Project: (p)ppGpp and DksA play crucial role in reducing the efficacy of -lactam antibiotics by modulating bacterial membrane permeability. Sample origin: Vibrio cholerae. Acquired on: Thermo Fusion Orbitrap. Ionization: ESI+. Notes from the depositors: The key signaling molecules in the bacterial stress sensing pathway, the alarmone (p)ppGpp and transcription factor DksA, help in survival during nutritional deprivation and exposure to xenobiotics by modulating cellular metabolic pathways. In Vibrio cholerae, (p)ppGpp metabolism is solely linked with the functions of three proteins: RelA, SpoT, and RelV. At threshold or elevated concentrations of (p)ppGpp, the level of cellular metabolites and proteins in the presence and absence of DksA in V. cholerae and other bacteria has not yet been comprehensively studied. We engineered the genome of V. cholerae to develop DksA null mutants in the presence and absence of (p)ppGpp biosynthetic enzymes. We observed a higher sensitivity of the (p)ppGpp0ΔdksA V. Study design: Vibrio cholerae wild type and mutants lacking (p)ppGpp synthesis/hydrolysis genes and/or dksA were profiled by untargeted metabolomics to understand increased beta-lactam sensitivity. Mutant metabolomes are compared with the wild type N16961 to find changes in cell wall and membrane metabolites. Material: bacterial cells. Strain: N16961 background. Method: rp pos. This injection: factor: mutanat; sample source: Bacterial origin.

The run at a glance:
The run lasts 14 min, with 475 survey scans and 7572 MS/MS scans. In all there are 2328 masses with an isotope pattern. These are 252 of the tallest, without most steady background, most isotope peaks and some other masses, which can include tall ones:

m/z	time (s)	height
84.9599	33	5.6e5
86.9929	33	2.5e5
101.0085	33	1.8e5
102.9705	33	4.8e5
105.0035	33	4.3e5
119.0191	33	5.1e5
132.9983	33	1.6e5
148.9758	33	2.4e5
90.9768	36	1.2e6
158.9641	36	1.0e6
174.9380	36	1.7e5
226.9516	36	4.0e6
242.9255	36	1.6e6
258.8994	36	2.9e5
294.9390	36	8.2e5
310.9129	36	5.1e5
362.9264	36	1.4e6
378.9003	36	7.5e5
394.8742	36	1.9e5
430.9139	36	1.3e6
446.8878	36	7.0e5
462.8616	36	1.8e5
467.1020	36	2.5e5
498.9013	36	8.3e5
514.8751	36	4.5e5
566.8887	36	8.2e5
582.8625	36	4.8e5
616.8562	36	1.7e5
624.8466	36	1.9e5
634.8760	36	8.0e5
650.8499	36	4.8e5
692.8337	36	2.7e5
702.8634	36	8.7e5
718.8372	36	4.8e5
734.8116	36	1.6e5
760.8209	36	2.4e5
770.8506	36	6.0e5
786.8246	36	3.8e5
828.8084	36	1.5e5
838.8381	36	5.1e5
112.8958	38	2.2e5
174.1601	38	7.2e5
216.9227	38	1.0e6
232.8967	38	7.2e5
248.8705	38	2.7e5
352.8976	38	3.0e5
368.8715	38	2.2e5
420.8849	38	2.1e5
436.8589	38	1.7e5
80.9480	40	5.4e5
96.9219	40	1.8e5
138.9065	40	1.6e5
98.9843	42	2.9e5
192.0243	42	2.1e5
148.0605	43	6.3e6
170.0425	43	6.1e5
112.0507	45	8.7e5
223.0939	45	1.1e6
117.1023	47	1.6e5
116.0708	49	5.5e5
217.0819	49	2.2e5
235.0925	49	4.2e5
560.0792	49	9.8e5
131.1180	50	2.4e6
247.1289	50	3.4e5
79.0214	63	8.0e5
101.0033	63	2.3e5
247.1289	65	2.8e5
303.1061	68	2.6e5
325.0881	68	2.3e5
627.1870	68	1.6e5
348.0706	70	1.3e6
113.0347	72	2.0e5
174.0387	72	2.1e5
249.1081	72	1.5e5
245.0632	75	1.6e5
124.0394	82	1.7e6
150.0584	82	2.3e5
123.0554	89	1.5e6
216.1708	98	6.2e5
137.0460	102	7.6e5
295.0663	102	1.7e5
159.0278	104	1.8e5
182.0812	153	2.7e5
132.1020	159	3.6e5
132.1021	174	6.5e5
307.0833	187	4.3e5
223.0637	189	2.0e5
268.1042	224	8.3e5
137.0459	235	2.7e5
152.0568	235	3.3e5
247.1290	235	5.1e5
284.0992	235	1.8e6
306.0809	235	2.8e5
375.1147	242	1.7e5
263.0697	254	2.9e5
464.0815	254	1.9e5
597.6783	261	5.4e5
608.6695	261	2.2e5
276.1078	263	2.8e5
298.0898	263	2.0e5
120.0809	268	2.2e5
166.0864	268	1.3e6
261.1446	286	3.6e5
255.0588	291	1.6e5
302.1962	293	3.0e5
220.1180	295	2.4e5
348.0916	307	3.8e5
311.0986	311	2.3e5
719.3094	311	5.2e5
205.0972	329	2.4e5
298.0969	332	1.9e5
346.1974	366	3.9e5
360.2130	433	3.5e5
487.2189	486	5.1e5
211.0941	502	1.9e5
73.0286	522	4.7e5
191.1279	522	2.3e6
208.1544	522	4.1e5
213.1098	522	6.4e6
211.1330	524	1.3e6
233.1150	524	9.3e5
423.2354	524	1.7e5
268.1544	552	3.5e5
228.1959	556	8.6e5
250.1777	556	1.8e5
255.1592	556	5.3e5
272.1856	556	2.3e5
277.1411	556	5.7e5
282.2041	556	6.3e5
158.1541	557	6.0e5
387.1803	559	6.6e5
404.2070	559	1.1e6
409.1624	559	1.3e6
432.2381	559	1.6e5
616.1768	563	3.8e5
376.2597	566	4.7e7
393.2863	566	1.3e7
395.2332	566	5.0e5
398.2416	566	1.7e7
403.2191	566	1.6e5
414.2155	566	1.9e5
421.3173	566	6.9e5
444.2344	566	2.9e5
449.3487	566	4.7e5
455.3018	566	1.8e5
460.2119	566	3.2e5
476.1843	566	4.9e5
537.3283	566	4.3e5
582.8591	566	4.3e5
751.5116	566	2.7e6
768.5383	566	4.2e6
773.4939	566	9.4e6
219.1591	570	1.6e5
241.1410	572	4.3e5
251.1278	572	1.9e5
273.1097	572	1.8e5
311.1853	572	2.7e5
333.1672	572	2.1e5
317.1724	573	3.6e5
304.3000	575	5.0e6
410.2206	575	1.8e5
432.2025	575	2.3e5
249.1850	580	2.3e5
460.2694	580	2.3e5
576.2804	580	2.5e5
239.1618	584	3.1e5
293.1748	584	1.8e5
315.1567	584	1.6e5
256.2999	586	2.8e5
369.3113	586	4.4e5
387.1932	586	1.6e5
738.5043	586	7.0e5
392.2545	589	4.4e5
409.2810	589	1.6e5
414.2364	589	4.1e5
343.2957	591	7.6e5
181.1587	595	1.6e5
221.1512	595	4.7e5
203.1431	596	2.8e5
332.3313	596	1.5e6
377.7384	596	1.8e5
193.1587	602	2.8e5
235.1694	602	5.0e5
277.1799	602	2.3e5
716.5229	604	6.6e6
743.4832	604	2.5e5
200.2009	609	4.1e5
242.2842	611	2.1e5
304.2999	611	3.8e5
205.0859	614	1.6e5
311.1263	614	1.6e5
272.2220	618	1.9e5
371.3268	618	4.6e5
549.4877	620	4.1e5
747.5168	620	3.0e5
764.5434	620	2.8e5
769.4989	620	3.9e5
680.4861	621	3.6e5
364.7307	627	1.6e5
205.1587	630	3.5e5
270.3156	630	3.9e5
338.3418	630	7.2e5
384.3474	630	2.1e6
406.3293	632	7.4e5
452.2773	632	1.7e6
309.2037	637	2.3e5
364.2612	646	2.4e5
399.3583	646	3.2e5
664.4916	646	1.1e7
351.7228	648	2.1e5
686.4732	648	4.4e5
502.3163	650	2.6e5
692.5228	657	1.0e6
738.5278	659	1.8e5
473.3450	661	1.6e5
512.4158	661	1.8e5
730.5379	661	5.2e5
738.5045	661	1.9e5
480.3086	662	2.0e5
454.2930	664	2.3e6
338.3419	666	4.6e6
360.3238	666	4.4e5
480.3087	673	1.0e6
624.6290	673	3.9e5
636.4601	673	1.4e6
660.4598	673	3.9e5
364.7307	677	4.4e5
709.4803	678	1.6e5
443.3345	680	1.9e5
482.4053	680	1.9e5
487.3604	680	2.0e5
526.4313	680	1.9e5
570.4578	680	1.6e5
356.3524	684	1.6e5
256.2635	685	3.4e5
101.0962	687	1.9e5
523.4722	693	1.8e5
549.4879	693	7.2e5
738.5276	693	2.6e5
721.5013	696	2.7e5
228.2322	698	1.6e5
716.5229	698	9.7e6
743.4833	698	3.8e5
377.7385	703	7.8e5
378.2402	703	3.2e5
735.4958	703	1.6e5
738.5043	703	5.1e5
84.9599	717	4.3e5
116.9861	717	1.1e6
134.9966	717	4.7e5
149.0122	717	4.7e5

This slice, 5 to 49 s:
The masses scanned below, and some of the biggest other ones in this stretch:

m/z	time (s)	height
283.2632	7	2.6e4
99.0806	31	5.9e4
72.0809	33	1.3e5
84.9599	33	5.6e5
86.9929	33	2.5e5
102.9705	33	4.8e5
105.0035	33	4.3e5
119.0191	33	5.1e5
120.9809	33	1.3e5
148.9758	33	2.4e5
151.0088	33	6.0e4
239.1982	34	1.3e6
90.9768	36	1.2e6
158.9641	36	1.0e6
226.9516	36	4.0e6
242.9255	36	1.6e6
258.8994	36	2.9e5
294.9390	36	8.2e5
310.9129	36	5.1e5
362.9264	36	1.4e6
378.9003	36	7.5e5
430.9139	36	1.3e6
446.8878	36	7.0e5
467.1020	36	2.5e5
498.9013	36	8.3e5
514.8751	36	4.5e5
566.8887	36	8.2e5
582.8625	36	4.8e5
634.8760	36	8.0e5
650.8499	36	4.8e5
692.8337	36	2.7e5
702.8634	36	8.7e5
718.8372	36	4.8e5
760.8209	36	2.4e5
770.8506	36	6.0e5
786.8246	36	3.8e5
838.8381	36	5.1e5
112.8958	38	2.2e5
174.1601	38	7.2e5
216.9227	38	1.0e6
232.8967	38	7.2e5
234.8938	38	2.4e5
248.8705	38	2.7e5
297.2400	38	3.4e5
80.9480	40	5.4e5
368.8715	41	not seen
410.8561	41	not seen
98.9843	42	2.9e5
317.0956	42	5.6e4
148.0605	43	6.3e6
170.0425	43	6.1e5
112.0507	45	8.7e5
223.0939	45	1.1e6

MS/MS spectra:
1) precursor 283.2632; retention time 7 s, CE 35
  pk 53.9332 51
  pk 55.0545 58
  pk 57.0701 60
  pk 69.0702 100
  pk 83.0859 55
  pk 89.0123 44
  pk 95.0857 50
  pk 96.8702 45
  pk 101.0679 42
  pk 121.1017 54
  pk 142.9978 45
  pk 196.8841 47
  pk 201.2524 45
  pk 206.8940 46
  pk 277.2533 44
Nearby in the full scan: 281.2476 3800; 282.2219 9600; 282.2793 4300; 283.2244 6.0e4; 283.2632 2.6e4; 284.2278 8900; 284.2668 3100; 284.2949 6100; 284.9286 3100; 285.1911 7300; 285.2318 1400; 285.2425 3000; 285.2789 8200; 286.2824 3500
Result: Ion formula probably C18H35O2+. The spectrum may be mixed.

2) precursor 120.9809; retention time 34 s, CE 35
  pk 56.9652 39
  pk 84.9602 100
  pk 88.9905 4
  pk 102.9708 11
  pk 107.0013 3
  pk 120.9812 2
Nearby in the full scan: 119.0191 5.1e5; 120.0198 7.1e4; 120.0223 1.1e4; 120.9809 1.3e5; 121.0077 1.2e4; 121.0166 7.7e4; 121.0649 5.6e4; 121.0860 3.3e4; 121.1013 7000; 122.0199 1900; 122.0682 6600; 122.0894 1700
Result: Likely inorganic or metal-containing ion. The spectrum may be mixed.

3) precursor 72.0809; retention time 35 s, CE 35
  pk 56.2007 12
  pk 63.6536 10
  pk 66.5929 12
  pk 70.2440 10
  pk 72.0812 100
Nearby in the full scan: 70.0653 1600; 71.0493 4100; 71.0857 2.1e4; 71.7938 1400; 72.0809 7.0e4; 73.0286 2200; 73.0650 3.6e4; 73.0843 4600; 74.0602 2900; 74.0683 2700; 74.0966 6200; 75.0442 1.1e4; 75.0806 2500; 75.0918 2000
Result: Ion formula probably C4H10N+. This ion alone may not settle the call.

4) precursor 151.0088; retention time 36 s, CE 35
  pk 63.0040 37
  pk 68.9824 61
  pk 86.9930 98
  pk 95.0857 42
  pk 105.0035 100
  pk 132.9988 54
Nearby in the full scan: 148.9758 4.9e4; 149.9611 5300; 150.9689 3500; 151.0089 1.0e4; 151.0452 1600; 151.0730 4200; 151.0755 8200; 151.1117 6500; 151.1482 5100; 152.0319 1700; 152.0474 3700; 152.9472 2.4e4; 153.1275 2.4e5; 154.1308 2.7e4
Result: Likely magnesium adduct ion: MgC3H6NO3Na+. The spectrum may be mixed.

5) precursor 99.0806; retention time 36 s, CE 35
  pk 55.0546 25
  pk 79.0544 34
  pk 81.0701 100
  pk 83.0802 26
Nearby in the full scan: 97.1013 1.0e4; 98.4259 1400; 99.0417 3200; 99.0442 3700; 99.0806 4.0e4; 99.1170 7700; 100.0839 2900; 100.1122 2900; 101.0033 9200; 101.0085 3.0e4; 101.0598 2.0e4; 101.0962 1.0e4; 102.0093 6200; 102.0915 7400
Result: Neutral losses: H2O to 81.0701. C6H11O+; most likely C6H10O as [M+H]+. No structure assigned.
Ranked candidates for C6H10O [M+H]+: Cyclohexanone, O=C1CCCCC1 (21%); 3-methylcyclopentanone, CC1CCC(=O)C1 (8%); 4-hexen-3-one, CC=CC(=O)CC (7%); none of these (64%)

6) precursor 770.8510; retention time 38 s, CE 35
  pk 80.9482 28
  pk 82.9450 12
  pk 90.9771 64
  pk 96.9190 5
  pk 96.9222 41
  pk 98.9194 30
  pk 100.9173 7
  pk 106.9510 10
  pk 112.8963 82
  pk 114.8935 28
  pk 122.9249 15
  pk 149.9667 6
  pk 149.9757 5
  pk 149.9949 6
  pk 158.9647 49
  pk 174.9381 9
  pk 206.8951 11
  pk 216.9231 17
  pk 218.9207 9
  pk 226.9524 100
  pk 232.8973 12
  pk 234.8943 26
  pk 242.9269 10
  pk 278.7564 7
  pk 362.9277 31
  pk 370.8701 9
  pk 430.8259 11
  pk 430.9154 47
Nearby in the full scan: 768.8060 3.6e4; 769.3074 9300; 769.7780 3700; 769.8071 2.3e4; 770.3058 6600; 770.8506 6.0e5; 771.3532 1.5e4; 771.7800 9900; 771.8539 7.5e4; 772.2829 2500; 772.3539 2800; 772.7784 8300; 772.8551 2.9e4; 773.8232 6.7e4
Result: Likely salt cluster ion.

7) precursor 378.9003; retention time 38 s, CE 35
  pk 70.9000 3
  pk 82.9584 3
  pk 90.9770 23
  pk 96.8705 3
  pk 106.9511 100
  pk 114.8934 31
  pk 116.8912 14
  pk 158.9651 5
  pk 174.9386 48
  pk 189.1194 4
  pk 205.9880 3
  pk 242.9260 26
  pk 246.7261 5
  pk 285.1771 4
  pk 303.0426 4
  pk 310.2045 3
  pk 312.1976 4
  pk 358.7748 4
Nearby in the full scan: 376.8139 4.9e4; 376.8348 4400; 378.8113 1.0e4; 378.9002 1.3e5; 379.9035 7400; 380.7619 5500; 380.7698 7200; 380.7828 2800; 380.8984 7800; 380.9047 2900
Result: Likely inorganic or metal-containing ion.

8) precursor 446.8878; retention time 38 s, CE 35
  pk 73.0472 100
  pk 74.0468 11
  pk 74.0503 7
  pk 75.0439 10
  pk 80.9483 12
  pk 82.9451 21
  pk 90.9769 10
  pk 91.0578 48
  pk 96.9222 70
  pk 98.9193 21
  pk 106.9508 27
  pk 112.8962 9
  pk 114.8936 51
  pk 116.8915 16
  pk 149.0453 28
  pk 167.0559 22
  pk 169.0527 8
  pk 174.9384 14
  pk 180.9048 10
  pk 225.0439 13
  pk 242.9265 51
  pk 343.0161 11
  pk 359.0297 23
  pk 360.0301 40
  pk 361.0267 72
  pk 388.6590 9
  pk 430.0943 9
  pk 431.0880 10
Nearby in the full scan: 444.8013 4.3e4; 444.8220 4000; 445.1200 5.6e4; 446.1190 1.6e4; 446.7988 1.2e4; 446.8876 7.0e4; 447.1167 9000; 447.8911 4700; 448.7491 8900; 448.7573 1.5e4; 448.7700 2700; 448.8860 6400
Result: Likely inorganic or metal-containing ion. This scan alone may not settle the call.

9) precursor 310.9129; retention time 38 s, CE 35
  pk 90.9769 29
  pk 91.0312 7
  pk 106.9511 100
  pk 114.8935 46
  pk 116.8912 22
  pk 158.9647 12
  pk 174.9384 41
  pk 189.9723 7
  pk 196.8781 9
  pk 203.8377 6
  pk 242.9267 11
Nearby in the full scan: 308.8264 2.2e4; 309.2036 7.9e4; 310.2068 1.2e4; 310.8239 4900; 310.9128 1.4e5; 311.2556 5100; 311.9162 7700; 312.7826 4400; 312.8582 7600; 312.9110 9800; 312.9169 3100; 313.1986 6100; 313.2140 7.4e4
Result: Likely inorganic or metal-containing ion.

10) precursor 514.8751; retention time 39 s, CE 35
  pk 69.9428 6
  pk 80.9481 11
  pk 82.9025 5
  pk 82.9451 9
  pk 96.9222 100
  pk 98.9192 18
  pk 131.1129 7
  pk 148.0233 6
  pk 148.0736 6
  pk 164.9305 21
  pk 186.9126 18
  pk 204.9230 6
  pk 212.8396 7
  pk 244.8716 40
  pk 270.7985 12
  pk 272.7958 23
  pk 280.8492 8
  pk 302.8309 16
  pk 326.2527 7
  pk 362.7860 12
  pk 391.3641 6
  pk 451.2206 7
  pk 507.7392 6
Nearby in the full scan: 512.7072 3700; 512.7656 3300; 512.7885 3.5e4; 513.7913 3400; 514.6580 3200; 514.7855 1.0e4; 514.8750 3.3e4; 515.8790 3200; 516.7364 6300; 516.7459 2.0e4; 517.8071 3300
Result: Likely inorganic or metal-containing ion.

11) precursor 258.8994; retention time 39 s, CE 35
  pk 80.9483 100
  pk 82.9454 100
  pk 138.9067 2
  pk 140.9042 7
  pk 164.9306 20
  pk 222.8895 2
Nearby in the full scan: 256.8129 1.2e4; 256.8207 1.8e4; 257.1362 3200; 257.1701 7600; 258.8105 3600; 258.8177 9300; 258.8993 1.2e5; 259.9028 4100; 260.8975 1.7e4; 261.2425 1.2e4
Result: Likely inorganic or metal-containing ion.

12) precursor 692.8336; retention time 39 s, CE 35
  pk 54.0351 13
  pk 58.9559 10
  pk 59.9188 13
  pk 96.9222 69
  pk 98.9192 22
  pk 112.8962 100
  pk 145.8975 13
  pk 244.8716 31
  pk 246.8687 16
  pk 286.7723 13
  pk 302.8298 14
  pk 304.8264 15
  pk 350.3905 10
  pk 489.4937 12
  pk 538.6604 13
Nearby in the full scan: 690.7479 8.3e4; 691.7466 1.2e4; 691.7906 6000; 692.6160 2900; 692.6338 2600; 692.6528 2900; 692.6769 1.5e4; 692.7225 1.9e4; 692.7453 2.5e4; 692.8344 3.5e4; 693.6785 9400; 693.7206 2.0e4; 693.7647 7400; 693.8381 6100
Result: Likely inorganic or metal-containing ion. The spectrum may be mixed.

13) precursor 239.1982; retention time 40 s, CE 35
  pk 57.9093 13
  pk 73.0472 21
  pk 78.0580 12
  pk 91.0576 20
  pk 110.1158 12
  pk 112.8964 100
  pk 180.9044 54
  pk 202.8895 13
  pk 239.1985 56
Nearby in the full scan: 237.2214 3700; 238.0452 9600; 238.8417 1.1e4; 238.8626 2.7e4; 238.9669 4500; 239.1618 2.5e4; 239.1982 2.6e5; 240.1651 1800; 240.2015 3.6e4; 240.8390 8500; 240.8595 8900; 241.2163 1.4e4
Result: Likely siloxane background ion. This scan alone may not settle the call.

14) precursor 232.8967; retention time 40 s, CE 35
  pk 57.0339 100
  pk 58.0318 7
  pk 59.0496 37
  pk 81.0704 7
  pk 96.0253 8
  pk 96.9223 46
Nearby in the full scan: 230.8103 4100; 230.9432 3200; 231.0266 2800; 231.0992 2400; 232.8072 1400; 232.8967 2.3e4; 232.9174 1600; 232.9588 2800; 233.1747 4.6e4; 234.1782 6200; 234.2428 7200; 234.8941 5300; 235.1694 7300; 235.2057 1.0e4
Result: Likely inorganic or metal-containing ion. This scan alone may not settle the call. The spectrum may be mixed.

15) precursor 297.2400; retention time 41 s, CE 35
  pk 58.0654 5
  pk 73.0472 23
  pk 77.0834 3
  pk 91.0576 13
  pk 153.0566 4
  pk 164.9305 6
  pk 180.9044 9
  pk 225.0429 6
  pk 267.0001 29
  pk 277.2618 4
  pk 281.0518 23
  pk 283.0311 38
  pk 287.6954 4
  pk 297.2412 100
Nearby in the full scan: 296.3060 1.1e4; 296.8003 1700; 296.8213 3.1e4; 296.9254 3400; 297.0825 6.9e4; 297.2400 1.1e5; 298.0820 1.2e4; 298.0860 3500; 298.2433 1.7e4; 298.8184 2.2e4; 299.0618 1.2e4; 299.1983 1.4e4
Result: Ion formula C16H34NaO3+; adduct and structure open. This ion alone may not settle the call. Much of the strong signal is not assigned to this ion.

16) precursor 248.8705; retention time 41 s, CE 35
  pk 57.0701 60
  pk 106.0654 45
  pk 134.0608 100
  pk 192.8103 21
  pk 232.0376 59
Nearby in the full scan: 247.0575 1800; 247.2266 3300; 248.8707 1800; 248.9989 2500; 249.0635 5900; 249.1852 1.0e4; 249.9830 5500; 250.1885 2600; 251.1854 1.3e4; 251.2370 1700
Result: Not annotated. The spectrum may be mixed.

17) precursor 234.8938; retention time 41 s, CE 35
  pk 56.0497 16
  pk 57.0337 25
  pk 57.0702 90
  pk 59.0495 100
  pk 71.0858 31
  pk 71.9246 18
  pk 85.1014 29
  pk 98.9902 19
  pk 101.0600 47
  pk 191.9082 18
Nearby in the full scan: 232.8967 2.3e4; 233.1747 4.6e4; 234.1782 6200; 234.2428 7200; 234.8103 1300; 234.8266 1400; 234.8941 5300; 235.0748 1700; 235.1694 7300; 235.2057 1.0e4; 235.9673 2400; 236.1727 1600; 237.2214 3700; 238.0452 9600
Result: No confident match or formula. The spectrum may be mixed.

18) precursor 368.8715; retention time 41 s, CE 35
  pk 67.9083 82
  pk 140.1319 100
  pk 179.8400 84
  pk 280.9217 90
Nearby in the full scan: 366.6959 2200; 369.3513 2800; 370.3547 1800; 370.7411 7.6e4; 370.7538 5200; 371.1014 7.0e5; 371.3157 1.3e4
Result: Likely inorganic or metal-containing ion.

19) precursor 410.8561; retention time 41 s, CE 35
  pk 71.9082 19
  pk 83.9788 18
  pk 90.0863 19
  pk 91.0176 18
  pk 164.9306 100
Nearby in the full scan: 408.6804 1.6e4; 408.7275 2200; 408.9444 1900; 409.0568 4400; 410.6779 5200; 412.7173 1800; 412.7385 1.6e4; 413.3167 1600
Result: Likely inorganic or metal-containing ion.

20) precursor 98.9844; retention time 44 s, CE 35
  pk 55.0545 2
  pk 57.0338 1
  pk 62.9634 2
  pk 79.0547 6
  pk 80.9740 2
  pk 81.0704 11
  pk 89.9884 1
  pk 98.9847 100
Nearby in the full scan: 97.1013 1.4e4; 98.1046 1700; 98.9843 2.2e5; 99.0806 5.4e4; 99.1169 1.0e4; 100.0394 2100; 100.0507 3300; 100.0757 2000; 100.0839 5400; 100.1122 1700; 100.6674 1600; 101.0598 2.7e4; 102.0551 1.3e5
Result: Neutral losses: H2O to 80.9740, 2 H2O to 62.9634. Ion formula H4O4P+; adduct and structure open. Possibly formed in the source.

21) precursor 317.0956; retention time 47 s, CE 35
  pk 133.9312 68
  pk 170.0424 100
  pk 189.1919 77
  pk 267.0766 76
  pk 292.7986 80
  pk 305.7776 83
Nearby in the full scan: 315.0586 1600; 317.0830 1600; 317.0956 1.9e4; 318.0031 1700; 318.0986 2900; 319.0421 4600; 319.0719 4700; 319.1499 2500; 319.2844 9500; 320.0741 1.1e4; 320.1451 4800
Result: Ion formula C10H18N2NaO8+; adduct and structure open. This ion alone may not settle the call. Much of the strong signal is not assigned to this ion.

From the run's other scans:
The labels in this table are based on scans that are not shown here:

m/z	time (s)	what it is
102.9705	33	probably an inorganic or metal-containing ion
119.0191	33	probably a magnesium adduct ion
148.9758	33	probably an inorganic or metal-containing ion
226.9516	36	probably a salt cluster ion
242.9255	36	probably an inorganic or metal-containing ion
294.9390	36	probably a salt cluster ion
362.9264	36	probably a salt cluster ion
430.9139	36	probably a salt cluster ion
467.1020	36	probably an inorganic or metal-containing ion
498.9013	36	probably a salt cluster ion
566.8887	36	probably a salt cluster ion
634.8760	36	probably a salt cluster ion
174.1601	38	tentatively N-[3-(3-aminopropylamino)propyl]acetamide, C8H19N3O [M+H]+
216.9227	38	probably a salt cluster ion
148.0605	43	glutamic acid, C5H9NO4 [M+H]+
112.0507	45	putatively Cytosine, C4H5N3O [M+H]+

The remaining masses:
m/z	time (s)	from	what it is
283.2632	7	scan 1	tentatively C18H35O2+ (the spectrum may be mixed)
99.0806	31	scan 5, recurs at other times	probably C6H10O [M+H]+ (perhaps background, or a peak's tail)
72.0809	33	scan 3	tentatively C4H10N+
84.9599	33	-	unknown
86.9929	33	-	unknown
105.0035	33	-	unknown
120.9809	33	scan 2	probably an inorganic or metal-containing ion
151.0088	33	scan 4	probably a magnesium adduct ion
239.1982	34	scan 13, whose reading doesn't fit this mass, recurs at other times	unknown (perhaps background, or a peak's tail)
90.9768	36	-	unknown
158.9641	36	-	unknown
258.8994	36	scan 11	probably an inorganic or metal-containing ion
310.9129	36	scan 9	probably an inorganic or metal-containing ion
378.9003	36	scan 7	probably an inorganic or metal-containing ion
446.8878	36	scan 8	probably an inorganic or metal-containing ion
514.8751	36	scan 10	probably an inorganic or metal-containing ion
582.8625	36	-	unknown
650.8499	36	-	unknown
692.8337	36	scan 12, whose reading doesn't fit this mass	unknown
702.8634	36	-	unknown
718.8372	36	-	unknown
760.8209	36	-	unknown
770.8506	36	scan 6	probably a salt cluster ion
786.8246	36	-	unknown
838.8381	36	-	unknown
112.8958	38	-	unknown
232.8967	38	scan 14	probably an inorganic or metal-containing ion
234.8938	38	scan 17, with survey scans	probably an isotope peak of 232.8967
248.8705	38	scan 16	unknown
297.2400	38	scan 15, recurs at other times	probably C16H34NaO3+ (the spectrum may be mixed) (perhaps background, or a peak's tail)
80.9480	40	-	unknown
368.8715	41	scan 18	probably an inorganic or metal-containing ion (not in the survey scan, so doubtful)
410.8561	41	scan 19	probably an inorganic or metal-containing ion (not in the survey scan, so doubtful)
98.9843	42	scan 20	probably H4O4P+
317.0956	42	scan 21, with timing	probably [2M+Na]+ of the molecule that gives 148.0605 (glutamic acid)
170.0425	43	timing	probably [M+Na]+ of the molecule that gives 148.0605 (glutamic acid)
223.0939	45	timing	probably [2M+H]+ of the molecule that gives 112.0507 (putatively Cytosine)

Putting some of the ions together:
- At 43 s, 3 masses probably come from one molecule, glutamic acid (C5H9NO4): 148.0605 [M+H]+, 170.0425 [M+Na]+ and 317.0956 [2M+Na]+.
- At 45 s, 2 masses probably come from one molecule, putatively Cytosine (C4H5N3O): 112.0507 [M+H]+ and 223.0939 [2M+H]+.